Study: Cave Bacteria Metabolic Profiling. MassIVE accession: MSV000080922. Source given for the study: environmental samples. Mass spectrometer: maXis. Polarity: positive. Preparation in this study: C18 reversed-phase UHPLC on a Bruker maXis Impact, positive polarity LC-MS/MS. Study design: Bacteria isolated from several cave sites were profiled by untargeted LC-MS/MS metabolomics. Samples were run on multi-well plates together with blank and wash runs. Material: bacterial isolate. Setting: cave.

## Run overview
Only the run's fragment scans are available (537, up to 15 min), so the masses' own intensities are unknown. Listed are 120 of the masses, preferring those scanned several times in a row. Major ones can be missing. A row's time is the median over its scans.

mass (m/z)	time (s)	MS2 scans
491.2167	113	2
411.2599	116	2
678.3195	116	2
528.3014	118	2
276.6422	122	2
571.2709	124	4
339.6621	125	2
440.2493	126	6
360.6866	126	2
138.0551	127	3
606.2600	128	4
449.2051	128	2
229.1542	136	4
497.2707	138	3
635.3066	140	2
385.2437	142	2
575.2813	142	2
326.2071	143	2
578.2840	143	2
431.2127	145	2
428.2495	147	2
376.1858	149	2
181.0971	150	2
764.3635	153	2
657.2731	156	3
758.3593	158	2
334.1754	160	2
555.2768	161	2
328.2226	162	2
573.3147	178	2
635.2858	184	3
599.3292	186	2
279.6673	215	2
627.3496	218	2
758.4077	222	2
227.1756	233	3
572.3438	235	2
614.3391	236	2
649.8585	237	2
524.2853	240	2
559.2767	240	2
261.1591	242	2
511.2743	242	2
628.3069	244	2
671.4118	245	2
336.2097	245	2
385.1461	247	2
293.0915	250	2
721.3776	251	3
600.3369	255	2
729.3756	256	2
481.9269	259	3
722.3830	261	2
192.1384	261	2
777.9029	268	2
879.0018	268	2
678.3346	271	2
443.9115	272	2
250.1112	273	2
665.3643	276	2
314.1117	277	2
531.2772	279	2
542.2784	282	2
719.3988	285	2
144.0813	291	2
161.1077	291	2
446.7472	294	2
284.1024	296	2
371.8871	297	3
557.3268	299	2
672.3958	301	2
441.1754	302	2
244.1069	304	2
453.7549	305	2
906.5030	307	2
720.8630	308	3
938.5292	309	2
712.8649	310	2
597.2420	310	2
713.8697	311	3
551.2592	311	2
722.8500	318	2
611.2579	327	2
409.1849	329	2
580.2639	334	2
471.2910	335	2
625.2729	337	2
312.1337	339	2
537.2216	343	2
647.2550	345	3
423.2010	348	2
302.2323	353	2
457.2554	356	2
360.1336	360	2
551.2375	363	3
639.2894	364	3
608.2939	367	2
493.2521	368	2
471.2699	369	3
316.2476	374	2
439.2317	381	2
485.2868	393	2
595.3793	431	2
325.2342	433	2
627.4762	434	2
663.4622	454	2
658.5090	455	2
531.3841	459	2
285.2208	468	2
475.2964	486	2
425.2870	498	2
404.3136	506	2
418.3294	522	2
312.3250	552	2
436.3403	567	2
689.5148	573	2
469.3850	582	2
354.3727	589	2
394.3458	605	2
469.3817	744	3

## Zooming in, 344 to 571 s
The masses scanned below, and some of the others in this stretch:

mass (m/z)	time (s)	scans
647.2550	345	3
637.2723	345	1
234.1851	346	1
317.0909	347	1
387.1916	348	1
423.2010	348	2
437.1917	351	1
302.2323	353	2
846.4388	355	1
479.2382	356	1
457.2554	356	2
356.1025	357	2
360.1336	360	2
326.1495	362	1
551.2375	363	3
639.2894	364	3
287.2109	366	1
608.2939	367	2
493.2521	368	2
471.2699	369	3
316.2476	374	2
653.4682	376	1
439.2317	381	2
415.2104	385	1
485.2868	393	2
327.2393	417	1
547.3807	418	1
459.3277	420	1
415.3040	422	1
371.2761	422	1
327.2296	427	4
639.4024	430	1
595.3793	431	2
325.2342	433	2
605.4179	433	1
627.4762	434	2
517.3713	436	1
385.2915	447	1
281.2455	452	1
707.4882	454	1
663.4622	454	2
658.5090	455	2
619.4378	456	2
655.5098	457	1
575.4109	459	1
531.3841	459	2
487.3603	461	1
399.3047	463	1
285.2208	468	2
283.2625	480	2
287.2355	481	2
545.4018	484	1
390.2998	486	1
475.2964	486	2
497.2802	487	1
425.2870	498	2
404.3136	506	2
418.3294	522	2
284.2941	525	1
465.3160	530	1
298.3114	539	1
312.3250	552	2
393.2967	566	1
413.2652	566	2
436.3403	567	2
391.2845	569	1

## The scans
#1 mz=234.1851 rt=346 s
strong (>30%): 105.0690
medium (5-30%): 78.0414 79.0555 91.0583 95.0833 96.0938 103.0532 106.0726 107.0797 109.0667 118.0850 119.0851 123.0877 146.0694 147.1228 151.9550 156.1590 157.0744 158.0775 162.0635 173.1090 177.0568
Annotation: The ion is C15H24NO+. Confidence 0.93.
Peak formulas, by exact mass: 79.0555 = C6H7+; 103.0532 = C8H7+; 105.0690 = C8H9+; 109.0667 = C7H9O+; 119.0851 = C9H11+

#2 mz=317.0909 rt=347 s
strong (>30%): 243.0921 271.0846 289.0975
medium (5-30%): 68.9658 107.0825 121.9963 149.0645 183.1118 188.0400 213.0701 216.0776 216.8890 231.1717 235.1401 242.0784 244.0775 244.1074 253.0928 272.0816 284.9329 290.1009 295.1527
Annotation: Likely formula C19H12N2O3 ([M+H]+, ion C19H13N2O3+). This scan alone may not settle the call. Confidence 0.88.
Peak formulas, by exact mass: 213.0701 = C17H9+; 243.0921 = C17H11N2+ (loss of C2H2O3); 244.0775 = C17H10NO+ (loss of C2H3NO2); 271.0846 = C18H11N2O+ (loss of CH2O2); 289.0975 = C18H13N2O2+ (loss of CO)
Possible structures for C19H12N2O3 [M+H]+ (probability): 1-benzoyl-9H-pyrido[3,4-b]indole-3-carboxylic acid, O=C(O)c1cc2c([nH]c3ccccc32)c(C(=O)c2ccccc2)n1: 0.13; something else: 0.87

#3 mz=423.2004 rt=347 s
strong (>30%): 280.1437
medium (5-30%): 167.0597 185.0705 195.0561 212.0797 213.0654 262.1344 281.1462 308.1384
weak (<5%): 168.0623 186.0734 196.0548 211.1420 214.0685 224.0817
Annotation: Tentatively CC(C)CC(NC(=O)c1cc2c(cn1)[nH]c1ccccc12)C(=O)N1CCCC1C(=O)O or a related isomer (C23H26N4O4, [M+H]+). Confidence 0.67.
Peak formulas, by exact mass: 167.0597 = C11H7N2+; 185.0705 = C11H9N2O+; 195.0561 = C12H7N2O+; 213.0654 = C12H9N2O2+; 262.1344 = C17H16N3+; 280.1437 = C17H18N3O+; 308.1384 = C18H18N3O2+

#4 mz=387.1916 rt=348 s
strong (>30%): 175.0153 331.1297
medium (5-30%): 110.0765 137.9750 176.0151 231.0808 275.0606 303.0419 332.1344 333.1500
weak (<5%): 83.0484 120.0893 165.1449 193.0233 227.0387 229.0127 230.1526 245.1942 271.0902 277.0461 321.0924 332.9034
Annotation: Ion formula probably C21H27N2O5+. Confidence 0.60.
Peak formulas, by exact mass: 83.0484 = C5H7O+; 193.0233 = C8H5N2O4+; 230.1526 = C15H20NO+; 331.1297 = C17H19N2O5+ (loss of C4H8)

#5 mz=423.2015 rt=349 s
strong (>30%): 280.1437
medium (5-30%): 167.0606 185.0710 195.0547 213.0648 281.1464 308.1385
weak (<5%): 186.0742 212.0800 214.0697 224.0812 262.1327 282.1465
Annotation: Tentatively CC(C)CC(NC(=O)c1cc2c(cn1)[nH]c1ccccc12)C(=O)N1CCCC1C(=O)O or a related isomer (C23H26N4O4, [M+H]+). Confidence 0.67. Likely class: Carboxylic acids and derivatives.
Peak formulas, by exact mass: 167.0606 = C11H7N2+; 185.0710 = C11H9N2O+; 195.0547 = C12H7N2O+; 213.0648 = C12H9N2O2+; 280.1437 = C17H18N3O+; 308.1385 = C18H18N3O2+

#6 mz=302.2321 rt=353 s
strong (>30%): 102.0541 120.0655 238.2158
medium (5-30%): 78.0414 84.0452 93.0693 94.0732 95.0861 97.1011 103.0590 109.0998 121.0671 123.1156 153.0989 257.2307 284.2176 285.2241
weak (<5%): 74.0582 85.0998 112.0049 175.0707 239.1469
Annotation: Likely formula C16H31NO4 ([M+H]+, ion C16H32NO4+). Confidence 0.95.
Peak formulas, by exact mass: 74.0582 = C3H8NO+; 84.0452 = C4H6NO+; 85.0998 = C6H13+; 93.0693 = C7H9+; 95.0861 = C7H11+; 97.1011 = C7H13+; 102.0541 = C4H8NO2+; 109.0998 = C8H13+; 120.0655 = C4H10NO3+; 123.1156 = C9H15+; 238.2158 = C15H28NO+ (loss of CH2O2 + H2O)
Possible structures for C16H31NO4 [M+H]+ (probability): Thr-C12:0, CCCCCCCCCCCC(=O)NC(C(=O)O)C(C)O: 0.18; something else: 0.82

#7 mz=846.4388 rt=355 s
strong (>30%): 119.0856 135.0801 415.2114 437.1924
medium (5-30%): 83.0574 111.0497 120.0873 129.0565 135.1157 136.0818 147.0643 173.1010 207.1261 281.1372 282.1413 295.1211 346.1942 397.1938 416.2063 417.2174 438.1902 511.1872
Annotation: Ion formula probably C48H64NO12+. This ion alone may not settle the call. Confidence 0.68.
Peak formulas, by exact mass: 119.0856 = C9H11+; 129.0565 = C6H9O3+; 135.0801 = C9H11O+; 135.1157 = C10H15+; 147.0643 = C6H11O4+; 281.1372 = C15H21O5+; 397.1938 = C31H25+; 415.2114 = C24H31O6+; 416.2063 = C23H30NO6+; 511.1872 = C24H31O12+

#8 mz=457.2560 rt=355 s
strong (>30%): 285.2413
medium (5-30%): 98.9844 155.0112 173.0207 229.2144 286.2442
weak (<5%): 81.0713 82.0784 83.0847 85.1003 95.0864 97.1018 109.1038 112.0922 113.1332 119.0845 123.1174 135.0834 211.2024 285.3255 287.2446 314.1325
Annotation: Tentatively the lipid LPG 14:0 (C20H41O9P, [M+H]+). Confidence 0.65.
Peak formulas, by exact mass: 95.0864 = C7H11+; 98.9844 = H4O4P+; 123.1174 = C9H15+; 173.0207 = C3H10O6P+; 229.2144 = C14H29O2+; 285.2413 = C17H33O3+

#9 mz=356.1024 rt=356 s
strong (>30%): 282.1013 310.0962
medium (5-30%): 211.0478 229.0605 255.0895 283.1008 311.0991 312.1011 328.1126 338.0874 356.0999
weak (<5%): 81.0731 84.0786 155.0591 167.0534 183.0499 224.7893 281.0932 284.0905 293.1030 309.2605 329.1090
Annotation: Losses from the precursor: CH2O2 to 310.0962, C2H2O3 to 282.1013.

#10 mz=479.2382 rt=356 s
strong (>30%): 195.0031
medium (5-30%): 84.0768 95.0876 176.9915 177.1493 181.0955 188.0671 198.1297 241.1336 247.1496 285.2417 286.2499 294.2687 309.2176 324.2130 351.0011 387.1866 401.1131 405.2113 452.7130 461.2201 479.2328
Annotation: Comes out with scan 8, and the two masses fit one molecule, C20H41O9P, as [M+H]+ there and [M+Na]+ here. Probably LPG 14:0, C20H41O9P, as [M+Na]+. This ion alone may not settle the call. Confidence 0.70.
Peak formulas, by exact mass: 176.9915 = C3H7NaO5P+; 177.1493 = C9H21O3+; 247.1496 = C19H19+; 285.2417 = C17H33O3+; 309.2176 = C15H34O4P+; 387.1866 = C17H33NaO6P+ (loss of C3H8O3); 479.2328 = precursor

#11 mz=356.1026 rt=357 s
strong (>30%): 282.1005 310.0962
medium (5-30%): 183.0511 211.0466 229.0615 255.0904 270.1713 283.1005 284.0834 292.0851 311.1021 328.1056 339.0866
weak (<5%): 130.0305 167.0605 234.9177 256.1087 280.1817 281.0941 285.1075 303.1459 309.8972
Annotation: Tentatively Pityriacitrin B, O=C(O)c1cc2c([nH]c3ccccc32)c(C(=O)c2c[nH]c3ccccc23)n1 or a related isomer (C21H13N3O3, [M+H]+). Confidence 0.50.
Peak formulas, by exact mass: 167.0605 = C11H7N2+; 229.0615 = C12H9N2O3+; 255.0904 = C18H11N2+; 284.0834 = C18H10N3O+ (loss of C3H4O2); 310.0962 = C20H12N3O+ (loss of CH2O2); 328.1056 = C20H14N3O2+ (loss of CO)
Possible structures for C21H13N3O3 [M+H]+ (probability): Pityriacitrin B, O=C(O)c1cc2c([nH]c3ccccc32)c(C(=O)c2c[nH]c3ccccc23)n1: 0.43; O=C(O)c1cc2c([nH]c3ccccc32)c(=O)c(-c2c[nH]c3ccccc23)n1: 0.10; something else: 0.47

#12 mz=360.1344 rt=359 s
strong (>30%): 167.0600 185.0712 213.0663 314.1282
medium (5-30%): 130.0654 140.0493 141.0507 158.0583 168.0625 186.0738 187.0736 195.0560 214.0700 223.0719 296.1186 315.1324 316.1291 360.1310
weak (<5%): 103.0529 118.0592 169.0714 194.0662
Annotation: [M+H]+ of C21H17N3O3, probably O=C(NC(Cc1ccccc1)C(=O)O)c1nccc2c1[nH]c1ccccc12. Confidence 0.72.
Peak formulas, by exact mass: 103.0529 = C8H7+; 130.0654 = C9H8N+; 140.0493 = C10H6N+; 158.0583 = C10H8NO+; 167.0600 = C11H7N2+; 185.0712 = C11H9N2O+; 195.0560 = C12H7N2O+; 213.0663 = C12H9N2O2+; 296.1186 = C20H14N3+ (loss of CH2O2 + H2O); 314.1282 = C20H16N3O+ (loss of CH2O2); 360.1310 = precursor
Possible structures for C21H17N3O3 [M+H]+ (probability): O=C(NC(Cc1ccccc1)C(=O)O)c1nccc2c1[nH]c1ccccc12: 0.72; O=C(NC(Cc1ccccc1)C(=O)O)c1cc2c(cn1)[nH]c1ccccc12: 0.06; something else: 0.22

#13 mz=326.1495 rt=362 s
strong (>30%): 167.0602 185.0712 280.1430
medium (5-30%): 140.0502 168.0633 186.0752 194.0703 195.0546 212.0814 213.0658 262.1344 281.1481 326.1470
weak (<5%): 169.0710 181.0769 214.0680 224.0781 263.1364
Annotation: Likely formula C18H19N3O3 ([M+H]+, ion C18H20N3O3+). Confidence 0.98.
Peak formulas, by exact mass: 140.0502 = C10H6N+; 167.0602 = C11H7N2+; 185.0712 = C11H9N2O+; 194.0703 = C12H8N3+; 195.0546 = C12H7N2O+; 212.0814 = C12H10N3O+; 213.0658 = C12H9N2O2+; 262.1344 = C17H16N3+ (loss of CH2O2 + H2O); 280.1430 = C17H18N3O+ (loss of CH2O2); 326.1470 = precursor
Possible structures for C18H19N3O3 [M+H]+ (probability): CCC(C)C(NC(=O)c1cc2c(cn1)[nH]c1ccccc12)C(=O)O: 0.12; CCC(C)C(NC(=O)c1nccc2c1[nH]c1ccccc12)C(=O)O (in silico): 0.09; CC(C)CC(NC(=O)c1cc2c(cn1)[nH]c1ccccc12)C(=O)O: 0.05; something else: 0.74

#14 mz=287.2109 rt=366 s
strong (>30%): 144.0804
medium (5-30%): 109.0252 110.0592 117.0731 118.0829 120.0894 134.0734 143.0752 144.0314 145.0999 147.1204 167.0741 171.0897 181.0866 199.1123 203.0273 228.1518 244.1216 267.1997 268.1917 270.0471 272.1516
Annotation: Likely formula C18H26N2O ([M+H]+, ion C18H27N2O+). Confidence 0.83.
Peak formulas, by exact mass: 110.0592 = C6H8NO+; 144.0804 = C10H10N+; 145.0999 = C11H13+; 199.1123 = C14H15O+ (loss of C4H12N2)
Possible structures for C18H26N2O [M+H]+ (probability): tryptamine-C8:0, CCCCCCCC(=O)NCCc1c[nH]c2ccccc12: 0.14; something else: 0.86

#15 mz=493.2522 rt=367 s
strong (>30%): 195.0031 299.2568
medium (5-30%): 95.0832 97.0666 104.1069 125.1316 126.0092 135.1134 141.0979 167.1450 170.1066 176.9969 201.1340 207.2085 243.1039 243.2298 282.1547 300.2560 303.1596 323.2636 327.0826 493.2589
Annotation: Probably LPG 15:0, C21H43O9P, as [M+Na]+. This scan alone may not settle the call. Confidence 0.85.
Peak formulas, by exact mass: 97.0666 = C6H9O+; 125.1316 = C9H17+; 167.1450 = C11H19O+; 243.1039 = C15H15O3+; 243.2298 = C15H31O2+; 299.2568 = C18H35O3+; 493.2589 = precursor

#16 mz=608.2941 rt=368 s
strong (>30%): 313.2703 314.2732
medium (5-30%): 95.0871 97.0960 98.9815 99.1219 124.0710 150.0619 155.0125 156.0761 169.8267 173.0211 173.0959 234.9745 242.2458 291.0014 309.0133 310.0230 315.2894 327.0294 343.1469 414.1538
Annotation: By mass alone: 95.0871 C7H11+.

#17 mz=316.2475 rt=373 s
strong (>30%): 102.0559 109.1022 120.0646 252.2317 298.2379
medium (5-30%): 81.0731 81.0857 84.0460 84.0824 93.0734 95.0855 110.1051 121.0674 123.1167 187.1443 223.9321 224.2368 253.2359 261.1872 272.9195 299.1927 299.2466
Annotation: The ion is C17H34NO4+. Confidence 1.00.
Peak formulas, by exact mass: 84.0460 = C4H6NO+; 84.0824 = C5H10N+; 95.0855 = C7H11+; 102.0559 = C4H8NO2+; 109.1022 = C8H13+; 120.0646 = C4H10NO3+; 123.1167 = C9H15+; 224.2368 = C15H30N+ (loss of C2H4O4); 252.2317 = C16H30NO+ (loss of CH2O2 + H2O); 298.2379 = C17H32NO3+ (loss of H2O)

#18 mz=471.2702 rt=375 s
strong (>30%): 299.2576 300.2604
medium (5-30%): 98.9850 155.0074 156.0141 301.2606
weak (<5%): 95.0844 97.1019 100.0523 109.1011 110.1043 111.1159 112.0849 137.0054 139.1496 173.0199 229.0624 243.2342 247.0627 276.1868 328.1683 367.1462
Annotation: Appears at about the same time as scan 15, and together they fit one molecule, C21H43O9P, as [M+Na]+ there and [M+H]+ here. [M+H]+ of LPG 15:0, C21H43O9P. Confidence 0.91.
Peak formulas, by exact mass: 95.0844 = C7H11+; 97.1019 = C7H13+; 98.9850 = H4O4P+; 109.1011 = C8H13+; 243.2342 = C15H31O2+; 299.2576 = C18H35O3+

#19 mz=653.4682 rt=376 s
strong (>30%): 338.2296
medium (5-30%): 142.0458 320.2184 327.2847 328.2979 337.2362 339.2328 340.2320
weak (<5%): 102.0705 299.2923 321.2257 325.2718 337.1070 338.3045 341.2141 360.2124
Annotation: Likely formula C17H33NO4 ([2M+Na]+, ion C34H66N2NaO8+). Confidence 0.92. Likely class: Carboxylic acids and derivatives. This ion alone may not settle the call.
Peak formulas, by exact mass: 142.0458 = C4H9NNaO3+; 320.2184 = C17H31NNaO3+; 340.2320 = C15H34NO7+

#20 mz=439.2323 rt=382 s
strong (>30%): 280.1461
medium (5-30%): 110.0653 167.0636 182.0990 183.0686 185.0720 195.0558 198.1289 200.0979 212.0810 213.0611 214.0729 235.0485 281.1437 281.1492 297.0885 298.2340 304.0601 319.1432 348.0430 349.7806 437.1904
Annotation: Likely formula C24H30N4O4 ([M+H]+, ion C24H31N4O4+). This scan alone may not settle the call. Confidence 0.91.
Peak formulas, by exact mass: 185.0720 = C11H9N2O+; 195.0558 = C12H7N2O+; 198.1289 = C14H16N+; 212.0810 = C12H10N3O+; 213.0611 = C7H9N4O4+; 280.1461 = C17H18N3O+; 297.0885 = C16H13N2O4+

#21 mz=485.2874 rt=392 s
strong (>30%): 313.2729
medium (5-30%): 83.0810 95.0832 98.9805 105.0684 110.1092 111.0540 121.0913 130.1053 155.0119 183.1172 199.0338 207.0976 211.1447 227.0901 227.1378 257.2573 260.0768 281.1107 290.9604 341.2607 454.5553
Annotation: Probably LPG 16:0, C22H45O9P, as [M+H]+. This scan alone may not settle the call. Confidence 0.70.
Peak formulas, by exact mass: 105.0684 = C8H9+; 183.1172 = C14H15+; 211.1447 = C9H24O3P+; 227.0901 = C11H15O5+; 313.2729 = C19H37O3+

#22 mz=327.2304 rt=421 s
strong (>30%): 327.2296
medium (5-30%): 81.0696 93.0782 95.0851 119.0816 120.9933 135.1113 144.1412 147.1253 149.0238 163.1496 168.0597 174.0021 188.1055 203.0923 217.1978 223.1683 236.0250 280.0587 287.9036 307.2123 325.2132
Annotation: Ion formula probably C22H31O2+. This scan alone may not settle the call.

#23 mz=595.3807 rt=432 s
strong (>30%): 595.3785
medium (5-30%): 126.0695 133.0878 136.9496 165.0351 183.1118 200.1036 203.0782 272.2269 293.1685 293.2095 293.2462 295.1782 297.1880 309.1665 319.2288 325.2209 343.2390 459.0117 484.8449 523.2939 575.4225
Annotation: Ion formula probably C31H56NaO9+. This ion alone may not settle the call. Confidence 0.69.
Peak formulas, by exact mass: 295.1782 = C13H27O7+; 319.2288 = C20H31O3+; 325.2209 = C15H33O7+; 523.2939 = C26H44NaO9+ (loss of C5H12); 595.3785 = precursor

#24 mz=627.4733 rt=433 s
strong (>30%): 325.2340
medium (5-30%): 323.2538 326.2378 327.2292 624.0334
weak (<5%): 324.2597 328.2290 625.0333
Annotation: The ion is C34H68NaO8+. Confidence 0.93.
Peak formulas, by exact mass: 323.2538 = C18H36NaO3+

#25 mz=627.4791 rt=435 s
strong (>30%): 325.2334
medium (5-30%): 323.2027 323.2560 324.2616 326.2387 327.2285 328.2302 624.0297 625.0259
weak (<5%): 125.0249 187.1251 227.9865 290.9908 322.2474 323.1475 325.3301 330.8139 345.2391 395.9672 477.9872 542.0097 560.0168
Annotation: Ion formula probably C34H68NaO8+. Confidence 0.76.
Peak formulas, by exact mass: 325.2334 = C17H34NaO4+

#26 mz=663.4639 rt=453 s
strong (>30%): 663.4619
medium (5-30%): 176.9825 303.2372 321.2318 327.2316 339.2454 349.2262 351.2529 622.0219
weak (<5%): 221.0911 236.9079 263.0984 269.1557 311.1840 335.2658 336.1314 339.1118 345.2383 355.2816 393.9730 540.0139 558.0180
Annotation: Ion formula probably C33H68NaO11+. This ion alone may not settle the call.

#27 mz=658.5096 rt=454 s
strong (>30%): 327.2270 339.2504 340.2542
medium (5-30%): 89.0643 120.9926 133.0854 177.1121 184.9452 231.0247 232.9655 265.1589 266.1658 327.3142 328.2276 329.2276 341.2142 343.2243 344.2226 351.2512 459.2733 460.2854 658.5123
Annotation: Ion formula probably C33H72NO11+. This scan alone may not settle the call.

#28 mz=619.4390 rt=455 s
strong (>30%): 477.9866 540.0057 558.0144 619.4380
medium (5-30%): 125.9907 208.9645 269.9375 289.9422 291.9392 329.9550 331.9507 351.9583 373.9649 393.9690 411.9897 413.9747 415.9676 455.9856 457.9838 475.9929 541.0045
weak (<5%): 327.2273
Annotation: Ion formula probably C31H64NaO10+. This ion alone may not settle the call. Much of the strong signal is not assigned to this ion.

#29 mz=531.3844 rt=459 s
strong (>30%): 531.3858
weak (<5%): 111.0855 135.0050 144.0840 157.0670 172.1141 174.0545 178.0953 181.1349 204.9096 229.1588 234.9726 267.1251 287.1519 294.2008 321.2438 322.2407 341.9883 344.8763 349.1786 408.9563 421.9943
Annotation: Ion formula probably C27H56NaO8+. This ion alone may not settle the call.

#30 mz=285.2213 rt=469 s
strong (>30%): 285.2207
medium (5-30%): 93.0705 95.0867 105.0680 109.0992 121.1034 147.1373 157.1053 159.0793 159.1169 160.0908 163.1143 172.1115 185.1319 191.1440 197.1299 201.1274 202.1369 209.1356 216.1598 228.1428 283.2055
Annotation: Ion formula probably C20H29O+.

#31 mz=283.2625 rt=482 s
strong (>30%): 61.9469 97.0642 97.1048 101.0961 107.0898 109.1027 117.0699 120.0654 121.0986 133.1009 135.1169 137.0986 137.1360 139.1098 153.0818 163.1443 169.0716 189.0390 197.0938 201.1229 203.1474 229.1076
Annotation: The ion is C18H35O2+. This scan alone may not settle the call. Much of the strong signal is not assigned to this ion.

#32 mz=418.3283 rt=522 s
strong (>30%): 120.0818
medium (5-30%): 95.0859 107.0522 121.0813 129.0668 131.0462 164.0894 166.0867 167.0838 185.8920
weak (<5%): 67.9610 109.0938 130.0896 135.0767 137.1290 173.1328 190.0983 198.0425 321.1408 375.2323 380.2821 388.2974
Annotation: Likely formula C26H43NO3 ([M+H]+, ion C26H44NO3+). Confidence 0.93.
Peak formulas, by exact mass: 95.0859 = C7H11+; 120.0818 = C8H10N+; 166.0867 = C9H12NO2+; 167.0838 = C13H11+; 173.1328 = C13H17+
Possible structures for C26H43NO3 [M+H]+ (probability): Phe-C17:0, CCCCCCCCCCCCCCCCC(=O)NC(Cc1ccccc1)C(=O)O (in silico): 0.08; something else: 0.92

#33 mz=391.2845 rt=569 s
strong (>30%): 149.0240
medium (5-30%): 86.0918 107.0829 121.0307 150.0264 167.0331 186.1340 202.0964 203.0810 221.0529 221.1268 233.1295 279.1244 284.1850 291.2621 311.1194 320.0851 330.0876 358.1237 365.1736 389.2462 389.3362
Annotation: The ion is C24H39O4+. Confidence 0.99.
Peak formulas, by exact mass: 149.0240 = C8H5O3+; 167.0331 = C8H7O4+
Possible structures for C24H38O4 [M+H]+ (probability): CCCCCCC(C)OC(=O)c1ccccc1C(=O)OC(C)CCCCCC: 0.05; 2-hexadecan-2-yloxycarbonylbenzoic acid, CCCCCCCCCCCCCCC(C)OC(=O)c1ccccc1C(=O)O: 0.05; something else: 0.90

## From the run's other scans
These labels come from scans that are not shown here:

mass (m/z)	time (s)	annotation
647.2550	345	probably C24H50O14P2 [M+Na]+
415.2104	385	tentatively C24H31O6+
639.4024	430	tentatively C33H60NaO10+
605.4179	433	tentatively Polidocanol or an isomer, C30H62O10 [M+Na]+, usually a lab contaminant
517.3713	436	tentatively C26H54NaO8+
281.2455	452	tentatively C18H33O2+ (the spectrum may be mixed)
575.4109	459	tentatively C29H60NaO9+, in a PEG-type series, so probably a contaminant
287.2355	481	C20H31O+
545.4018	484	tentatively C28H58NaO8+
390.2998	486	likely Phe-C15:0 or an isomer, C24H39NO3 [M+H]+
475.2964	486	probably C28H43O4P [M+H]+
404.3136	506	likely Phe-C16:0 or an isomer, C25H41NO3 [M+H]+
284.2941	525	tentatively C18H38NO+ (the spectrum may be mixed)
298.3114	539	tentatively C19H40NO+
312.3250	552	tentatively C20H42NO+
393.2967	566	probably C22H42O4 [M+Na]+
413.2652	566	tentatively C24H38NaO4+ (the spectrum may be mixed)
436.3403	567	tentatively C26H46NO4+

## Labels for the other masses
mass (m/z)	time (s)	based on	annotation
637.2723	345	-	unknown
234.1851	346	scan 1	C15H24NO+
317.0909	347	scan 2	probably C19H12N2O3 [M+H]+
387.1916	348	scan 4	tentatively C21H27N2O5+
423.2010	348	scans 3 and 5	tentatively CC(C)CC(NC(=O)c1cc2c(cn1)[nH]c1ccccc12)C(=O)N1CCCC1C(=O)O or an isomer, C23H26N4O4 [M+H]+
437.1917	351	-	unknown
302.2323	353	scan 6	probably C16H31NO4 [M+H]+
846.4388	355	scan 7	tentatively C48H64NO12+
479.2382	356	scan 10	likely LPG 14:0, C20H41O9P [M+Na]+
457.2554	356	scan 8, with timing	probably [M+H]+ of the molecule that gives 479.2382 (likely LPG 14:0)
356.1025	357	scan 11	tentatively Pityriacitrin B or an isomer, C21H13N3O3 [M+H]+
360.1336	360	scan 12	likely O=C(NC(Cc1ccccc1)C(=O)O)c1nccc2c1[nH]c1ccccc12, C21H17N3O3 [M+H]+
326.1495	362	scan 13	probably C18H19N3O3 [M+H]+
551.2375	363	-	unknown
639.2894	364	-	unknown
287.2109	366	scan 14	probably C18H26N2O [M+H]+
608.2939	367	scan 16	unknown
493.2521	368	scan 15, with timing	probably [M+Na]+ of the molecule that gives 471.2699 (LPG 15:0)
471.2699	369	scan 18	LPG 15:0, C21H43O9P [M+H]+
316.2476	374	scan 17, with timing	probably [M+H]+ of the molecule that gives 653.4682 (C17H33NO4)
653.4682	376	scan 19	probably C17H33NO4 [2M+Na]+
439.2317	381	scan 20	probably C24H30N4O4 [M+H]+
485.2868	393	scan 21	likely LPG 16:0, C22H45O9P [M+H]+
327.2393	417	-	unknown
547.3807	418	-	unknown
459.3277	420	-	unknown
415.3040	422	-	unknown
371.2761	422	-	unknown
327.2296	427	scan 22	tentatively C22H31O2+
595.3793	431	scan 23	tentatively C31H56NaO9+
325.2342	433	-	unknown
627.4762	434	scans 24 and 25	C34H68NaO8+
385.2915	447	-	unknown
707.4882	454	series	probably an ethoxylated polymer, one of a series 44.026 Da apart in neutral mass
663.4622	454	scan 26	tentatively C33H68NaO11+, in a PEG-type series, so probably a contaminant
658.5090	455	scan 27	tentatively C33H72NO11+
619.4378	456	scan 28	tentatively C31H64NaO10+ (the spectrum may be mixed), in a PEG-type series, so probably a contaminant
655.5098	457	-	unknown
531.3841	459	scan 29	tentatively C27H56NaO8+, in a PEG-type series, so probably a contaminant
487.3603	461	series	probably an ethoxylated polymer, one of a series 44.026 Da apart in neutral mass
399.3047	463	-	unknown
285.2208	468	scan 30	tentatively C20H29O+
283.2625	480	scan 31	probably C18H35O2+ (the spectrum may be mixed)
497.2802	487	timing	probably [M+Na]+ of the molecule that gives 475.2964 (C28H43O4P)
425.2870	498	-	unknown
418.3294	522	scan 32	probably C26H43NO3 [M+H]+
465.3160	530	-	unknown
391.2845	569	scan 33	C24H39O4+

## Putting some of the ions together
- At 356 s, 2 masses probably come from one molecule, likely LPG 14:0 (C20H41O9P): 479.2382 [M+Na]+ and 457.2554 [M+H]+.
- At 369 s, 2 masses probably come from one molecule, LPG 15:0 (C21H43O9P): 471.2699 [M+H]+ and 493.2521 [M+Na]+.
- At 376 s, 2 masses probably come from one molecule, C17H33NO4: 653.4682 [2M+Na]+ and 316.2476 [M+H]+.
- At 486 s, 2 masses probably come from one molecule, C28H43O4P: 475.2964 [M+H]+ and 497.2802 [M+Na]+.